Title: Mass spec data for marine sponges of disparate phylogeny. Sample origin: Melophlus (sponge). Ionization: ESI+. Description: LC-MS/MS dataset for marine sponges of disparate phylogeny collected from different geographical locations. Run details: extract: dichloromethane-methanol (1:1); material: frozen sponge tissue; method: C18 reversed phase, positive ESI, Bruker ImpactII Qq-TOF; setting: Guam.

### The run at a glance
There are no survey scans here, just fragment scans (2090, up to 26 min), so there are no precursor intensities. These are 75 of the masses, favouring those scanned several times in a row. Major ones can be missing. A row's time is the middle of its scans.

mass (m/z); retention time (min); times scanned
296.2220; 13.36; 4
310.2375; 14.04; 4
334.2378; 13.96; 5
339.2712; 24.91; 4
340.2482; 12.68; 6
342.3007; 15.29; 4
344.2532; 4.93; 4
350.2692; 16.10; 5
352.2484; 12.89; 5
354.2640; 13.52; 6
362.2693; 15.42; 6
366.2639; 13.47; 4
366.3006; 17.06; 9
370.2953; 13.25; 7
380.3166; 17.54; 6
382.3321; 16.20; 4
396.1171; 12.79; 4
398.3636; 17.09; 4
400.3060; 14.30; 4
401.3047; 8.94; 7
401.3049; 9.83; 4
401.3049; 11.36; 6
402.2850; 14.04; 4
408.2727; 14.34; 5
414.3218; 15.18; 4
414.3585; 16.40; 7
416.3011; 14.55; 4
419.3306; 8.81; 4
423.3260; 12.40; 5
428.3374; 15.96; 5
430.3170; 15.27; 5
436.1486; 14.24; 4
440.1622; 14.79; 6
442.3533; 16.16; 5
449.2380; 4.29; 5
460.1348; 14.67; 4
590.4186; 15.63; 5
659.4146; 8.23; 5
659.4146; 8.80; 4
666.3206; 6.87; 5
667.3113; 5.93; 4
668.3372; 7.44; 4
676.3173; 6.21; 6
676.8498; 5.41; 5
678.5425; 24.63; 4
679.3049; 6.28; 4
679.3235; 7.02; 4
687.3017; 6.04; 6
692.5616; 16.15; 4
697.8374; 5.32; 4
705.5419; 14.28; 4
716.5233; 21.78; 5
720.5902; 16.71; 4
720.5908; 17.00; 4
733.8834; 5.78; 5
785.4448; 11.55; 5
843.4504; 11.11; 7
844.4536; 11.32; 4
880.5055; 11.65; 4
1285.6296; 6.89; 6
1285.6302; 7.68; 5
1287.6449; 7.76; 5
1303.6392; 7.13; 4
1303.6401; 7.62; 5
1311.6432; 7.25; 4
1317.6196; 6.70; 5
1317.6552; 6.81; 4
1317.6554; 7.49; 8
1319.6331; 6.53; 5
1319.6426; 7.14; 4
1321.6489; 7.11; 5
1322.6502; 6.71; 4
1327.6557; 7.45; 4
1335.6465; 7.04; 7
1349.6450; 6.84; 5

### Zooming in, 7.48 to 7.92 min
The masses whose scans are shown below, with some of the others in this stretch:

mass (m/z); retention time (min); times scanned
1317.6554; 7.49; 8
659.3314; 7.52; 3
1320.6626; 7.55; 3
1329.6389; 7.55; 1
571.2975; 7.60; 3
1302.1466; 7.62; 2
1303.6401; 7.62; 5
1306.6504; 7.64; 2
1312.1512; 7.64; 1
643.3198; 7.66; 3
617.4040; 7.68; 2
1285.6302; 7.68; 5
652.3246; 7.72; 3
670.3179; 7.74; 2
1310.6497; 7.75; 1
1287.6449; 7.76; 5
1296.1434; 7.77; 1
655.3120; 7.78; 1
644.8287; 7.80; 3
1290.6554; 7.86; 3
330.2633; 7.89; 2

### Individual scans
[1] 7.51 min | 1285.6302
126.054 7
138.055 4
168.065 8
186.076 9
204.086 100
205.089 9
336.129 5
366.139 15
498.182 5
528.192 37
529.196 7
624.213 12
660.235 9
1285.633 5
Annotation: [M+H-H2O]+ of C62H98N2O27; a weak lead is Sarasinoside M, CC(=O)NC1C(OC2COC(OC3CCC4(C)C5=CCC6(C)C(=C(CCC4C3(C)C)O5)CCC6C(C)CC(=O)C=C(C)C)C(OC3OC(COC4OC(CO)C(O)C(O)C4OC4OC(CO)C(O)C(O)C4O)C(O)C(O)C3NC(C)=O)C2O)OC(CO)C(O)C1O or something close to it.
Fragment ions: 1285.633 = C62H97N2O26+ (precursor); 366.139 = C14H24NO10+; 336.129 = C13H22NO9+; 204.086 = C8H14NO5+; 186.076 = C8H12NO4+; 168.065 = C8H10NO3+; 138.055 = C7H8NO2+

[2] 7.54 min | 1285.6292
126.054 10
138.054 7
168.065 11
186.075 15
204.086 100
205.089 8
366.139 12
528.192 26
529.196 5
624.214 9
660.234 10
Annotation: [M+H-H2O]+ of C62H98N2O27; a weak lead is Sarasinoside M, CC(=O)NC1C(OC2COC(OC3CCC4(C)C5=CCC6(C)C(=C(CCC4C3(C)C)O5)CCC6C(C)CC(=O)C=C(C)C)C(OC3OC(COC4OC(CO)C(O)C(O)C4OC4OC(CO)C(O)C(O)C4O)C(O)C(O)C3NC(C)=O)C2O)OC(CO)C(O)C1O or something close to it.
Fragment ions: 366.139 = C14H24NO10+; 204.086 = C8H14NO5+; 186.075 = C8H12NO4+; 168.065 = C8H10NO3+; 138.054 = C7H8NO2+

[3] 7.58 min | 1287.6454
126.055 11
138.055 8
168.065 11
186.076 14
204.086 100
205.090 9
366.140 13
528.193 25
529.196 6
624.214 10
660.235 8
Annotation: [M+H-H2O]+ of C62H98N2O27; a weak lead is Sarasinoside M, CC(=O)NC1C(OC2COC(OC3CCC4(C)C5=CCC6(C)C(=C(CCC4C3(C)C)O5)CCC6C(C)CC(=O)C=C(C)C)C(OC3OC(COC4OC(CO)C(O)C(O)C4OC4OC(CO)C(O)C(O)C4O)C(O)C(O)C3NC(C)=O)C2O)OC(CO)C(O)C1O or something close to it. What was isolated is the M+2 isotope of that ion.

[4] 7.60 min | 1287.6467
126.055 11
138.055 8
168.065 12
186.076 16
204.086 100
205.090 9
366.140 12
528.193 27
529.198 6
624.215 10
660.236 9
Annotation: [M+H-H2O]+ of C62H98N2O27; a weak lead is Sarasinoside M, CC(=O)NC1C(OC2COC(OC3CCC4(C)C5=CCC6(C)C(=C(CCC4C3(C)C)O5)CCC6C(C)CC(=O)C=C(C)C)C(OC3OC(COC4OC(CO)C(O)C(O)C4OC4OC(CO)C(O)C(O)C4O)C(O)C(O)C3NC(C)=O)C2O)OC(CO)C(O)C1O or something close to it. What was isolated is the M+2 isotope of that ion.

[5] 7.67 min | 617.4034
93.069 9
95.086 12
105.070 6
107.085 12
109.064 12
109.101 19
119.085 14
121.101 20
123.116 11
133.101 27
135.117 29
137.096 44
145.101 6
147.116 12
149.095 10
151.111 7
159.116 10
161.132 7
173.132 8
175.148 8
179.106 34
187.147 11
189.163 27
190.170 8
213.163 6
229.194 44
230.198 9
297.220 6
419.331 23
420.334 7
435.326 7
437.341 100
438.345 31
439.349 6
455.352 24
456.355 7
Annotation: Ion formula probably C36H57O8+.
Fragment ions: 455.352 = C30H47O3+; 437.341 = C30H45O2+; 435.326 = C30H43O2+; 419.331 = C30H43O+; 297.220 = C21H29O+; 229.194 = C17H25+; 213.163 = C16H21+; 189.163 = C14H21+; 187.147 = C14H19+; 179.106 = C11H15O2+; 175.148 = C13H19+; 173.132 = C13H17+; 161.132 = C12H17+; 159.116 = C12H15+; 151.111 = C10H15O+; 149.095 = C10H13O+; 147.116 = C11H15+; 145.101 = C11H13+; 137.096 = C9H13O+; 135.117 = C10H15+; 133.101 = C10H13+; 123.116 = C9H15+; 121.101 = C9H13+; 119.085 = C9H11+; 109.101 = C8H13+; 109.064 = C7H9O+; 107.085 = C8H11+; 105.070 = C8H9+; 95.086 = C7H11+; 93.069 = C7H9+

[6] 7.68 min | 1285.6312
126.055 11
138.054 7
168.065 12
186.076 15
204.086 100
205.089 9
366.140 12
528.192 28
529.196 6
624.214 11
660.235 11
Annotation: [M+H-H2O]+ of C62H98N2O27; a weak lead is Sarasinoside M, CC(=O)NC1C(OC2COC(OC3CCC4(C)C5=CCC6(C)C(=C(CCC4C3(C)C)O5)CCC6C(C)CC(=O)C=C(C)C)C(OC3OC(COC4OC(CO)C(O)C(O)C4OC4OC(CO)C(O)C(O)C4O)C(O)C(O)C3NC(C)=O)C2O)OC(CO)C(O)C1O or something close to it.
Fragment ions: 366.140 = C14H24NO10+; 204.086 = C8H14NO5+; 186.076 = C8H12NO4+; 168.065 = C8H10NO3+; 138.054 = C7H8NO2+

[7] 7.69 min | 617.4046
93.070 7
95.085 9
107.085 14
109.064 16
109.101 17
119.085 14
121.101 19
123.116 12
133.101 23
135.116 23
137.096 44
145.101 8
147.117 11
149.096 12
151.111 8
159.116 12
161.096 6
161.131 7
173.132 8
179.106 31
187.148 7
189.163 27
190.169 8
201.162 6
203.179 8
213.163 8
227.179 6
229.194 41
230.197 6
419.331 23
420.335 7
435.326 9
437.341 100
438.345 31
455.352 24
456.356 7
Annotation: Ion formula probably C36H57O8+.
Fragment ions: 455.352 = C30H47O3+; 437.341 = C30H45O2+; 435.326 = C30H43O2+; 419.331 = C30H43O+; 229.194 = C17H25+; 227.179 = C17H23+; 213.163 = C16H21+; 203.179 = C15H23+; 201.162 = C15H21+; 189.163 = C14H21+; 187.148 = C14H19+; 179.106 = C11H15O2+; 173.132 = C13H17+; 161.131 = C12H17+; 161.096 = C11H13O+; 159.116 = C12H15+; 151.111 = C10H15O+; 149.096 = C10H13O+; 147.117 = C11H15+; 145.101 = C11H13+; 137.096 = C9H13O+; 135.116 = C10H15+; 133.101 = C10H13+; 123.116 = C9H15+; 121.101 = C9H13+; 119.085 = C9H11+; 109.101 = C8H13+; 109.064 = C7H9O+; 107.085 = C8H11+; 95.085 = C7H11+; 93.070 = C7H9+

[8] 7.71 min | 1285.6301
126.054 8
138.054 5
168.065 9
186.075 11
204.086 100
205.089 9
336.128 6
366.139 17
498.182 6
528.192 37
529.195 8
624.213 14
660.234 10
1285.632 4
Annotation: [M+H-H2O]+ of C62H98N2O27; a weak lead is Sarasinoside M, CC(=O)NC1C(OC2COC(OC3CCC4(C)C5=CCC6(C)C(=C(CCC4C3(C)C)O5)CCC6C(C)CC(=O)C=C(C)C)C(OC3OC(COC4OC(CO)C(O)C(O)C4OC4OC(CO)C(O)C(O)C4O)C(O)C(O)C3NC(C)=O)C2O)OC(CO)C(O)C1O or something close to it.
Fragment ions: 1285.632 = C62H97N2O26+ (precursor); 366.139 = C14H24NO10+; 336.128 = C13H22NO9+; 204.086 = C8H14NO5+; 186.075 = C8H12NO4+; 168.065 = C8H10NO3+; 138.054 = C7H8NO2+

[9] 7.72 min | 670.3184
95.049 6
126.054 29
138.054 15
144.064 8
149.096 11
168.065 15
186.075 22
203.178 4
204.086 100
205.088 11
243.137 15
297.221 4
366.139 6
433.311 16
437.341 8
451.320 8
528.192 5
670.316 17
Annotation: Candidate ion formulas, none certain: C34H49NNaO11+, score 0.19.

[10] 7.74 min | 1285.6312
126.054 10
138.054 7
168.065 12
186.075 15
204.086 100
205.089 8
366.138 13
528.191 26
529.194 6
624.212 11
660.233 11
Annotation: [M+H-H2O]+ of C62H98N2O27; a weak lead is Sarasinoside M, CC(=O)NC1C(OC2COC(OC3CCC4(C)C5=CCC6(C)C(=C(CCC4C3(C)C)O5)CCC6C(C)CC(=O)C=C(C)C)C(OC3OC(COC4OC(CO)C(O)C(O)C4OC4OC(CO)C(O)C(O)C4O)C(O)C(O)C3NC(C)=O)C2O)OC(CO)C(O)C1O or something close to it.
Fragment ions: 366.138 = C14H24NO10+; 204.086 = C8H14NO5+; 186.075 = C8H12NO4+; 168.065 = C8H10NO3+; 138.054 = C7H8NO2+

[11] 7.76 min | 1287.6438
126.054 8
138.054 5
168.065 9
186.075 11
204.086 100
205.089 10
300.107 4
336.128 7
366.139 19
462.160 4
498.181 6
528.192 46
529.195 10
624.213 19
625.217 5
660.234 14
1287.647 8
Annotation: [M+H-H2O]+ of C62H98N2O27; a weak lead is Sarasinoside M, CC(=O)NC1C(OC2COC(OC3CCC4(C)C5=CCC6(C)C(=C(CCC4C3(C)C)O5)CCC6C(C)CC(=O)C=C(C)C)C(OC3OC(COC4OC(CO)C(O)C(O)C4OC4OC(CO)C(O)C(O)C4O)C(O)C(O)C3NC(C)=O)C2O)OC(CO)C(O)C1O or something close to it. What was isolated is the M+2 isotope of that ion.

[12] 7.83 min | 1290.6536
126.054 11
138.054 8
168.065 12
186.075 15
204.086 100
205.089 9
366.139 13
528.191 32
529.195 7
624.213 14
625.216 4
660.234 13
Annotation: [M+NH4]+ of C61H96N2O26; a weak lead is Sarasinoside M2, CC(=O)NC1C(OC2COC(OC3CCC4(C)C5=CCC6(C)C(=C(CCC4C3(C)C)O5)CCC6C(C)CC(=O)C=C(C)C)C(OC3OC(COC4OCC(O)C(O)C4OC4OC(CO)C(O)C(O)C4O)C(O)C(O)C3NC(C)=O)C2O)OC(CO)C(O)C1O or something close to it.
Fragment ions: 366.139 = C14H24NO10+; 204.086 = C8H14NO5+; 186.075 = C8H12NO4+; 168.065 = C8H10NO3+; 138.054 = C7H8NO2+

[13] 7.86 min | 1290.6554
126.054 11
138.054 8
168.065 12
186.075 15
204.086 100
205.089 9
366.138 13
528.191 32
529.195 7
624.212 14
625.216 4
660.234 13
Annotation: [M+H]+ of C62H100N2O26; probably Sarasinoside A1, CC(=O)NC1C(OC2COC(OC3CCC4(C)C5=C(CCC4C3(C)C)C3CCC(C(C)CC(=O)C=C(C)C)C3(C)CC5)C(OC3OC(COC4OC(CO)C(O)C(O)C4OC4OC(CO)C(O)C(O)C4O)C(O)C(O)C3NC(C)=O)C2O)OC(CO)C(O)C1O or a near isomer. What was isolated is the M+1 isotope of that ion.

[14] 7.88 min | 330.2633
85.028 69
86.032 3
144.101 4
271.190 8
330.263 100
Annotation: Composition C18H36NO4+; not identified further. Class: Fatty Acyls.
Fragment ions: 330.263 = C18H36NO4+ (precursor); 271.190 = C15H27O4+; 144.101 = C7H14NO2+; 85.028 = C4H5O2+

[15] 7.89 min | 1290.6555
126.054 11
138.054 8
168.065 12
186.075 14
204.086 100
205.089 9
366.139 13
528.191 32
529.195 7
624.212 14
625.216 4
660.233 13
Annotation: [M+H]+ of C62H100N2O26; probably Sarasinoside A1, CC(=O)NC1C(OC2COC(OC3CCC4(C)C5=C(CCC4C3(C)C)C3CCC(C(C)CC(=O)C=C(C)C)C3(C)CC5)C(OC3OC(COC4OC(CO)C(O)C(O)C4OC4OC(CO)C(O)C(O)C4O)C(O)C(O)C3NC(C)=O)C2O)OC(CO)C(O)C1O or a near isomer. What was isolated is the M+1 isotope of that ion.

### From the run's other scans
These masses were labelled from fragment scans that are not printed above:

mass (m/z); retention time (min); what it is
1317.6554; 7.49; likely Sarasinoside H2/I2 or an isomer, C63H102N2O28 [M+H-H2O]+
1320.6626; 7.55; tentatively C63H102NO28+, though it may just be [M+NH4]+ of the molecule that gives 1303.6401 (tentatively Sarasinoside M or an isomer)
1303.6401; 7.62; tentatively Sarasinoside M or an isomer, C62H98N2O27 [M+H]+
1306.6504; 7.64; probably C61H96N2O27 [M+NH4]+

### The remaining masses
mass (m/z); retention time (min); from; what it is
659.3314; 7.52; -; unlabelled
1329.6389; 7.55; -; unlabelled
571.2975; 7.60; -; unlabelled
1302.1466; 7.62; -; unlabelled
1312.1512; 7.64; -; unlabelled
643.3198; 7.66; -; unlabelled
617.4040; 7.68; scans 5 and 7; tentatively C36H57O8+
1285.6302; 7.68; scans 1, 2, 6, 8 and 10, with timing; probably [M+H-H2O]+ of the molecule that gives 1303.6401 (tentatively Sarasinoside M or an isomer)
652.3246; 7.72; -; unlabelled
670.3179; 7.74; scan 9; unlabelled
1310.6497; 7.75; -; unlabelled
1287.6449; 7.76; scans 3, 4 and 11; perhaps an isotope peak of C62H97N2O26+
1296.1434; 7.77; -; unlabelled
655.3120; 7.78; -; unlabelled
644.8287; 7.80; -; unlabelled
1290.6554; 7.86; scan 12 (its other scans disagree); tentatively Sarasinoside M2 or an isomer, C61H96N2O26 [M+NH4]+
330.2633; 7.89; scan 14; C18H36NO4+

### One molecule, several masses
- At 7.62 min, 2 masses probably come from one molecule, tentatively Sarasinoside M or an isomer (C62H98N2O27): 1303.6401 [M+H]+ and 1285.6302 [M+H-H2O]+.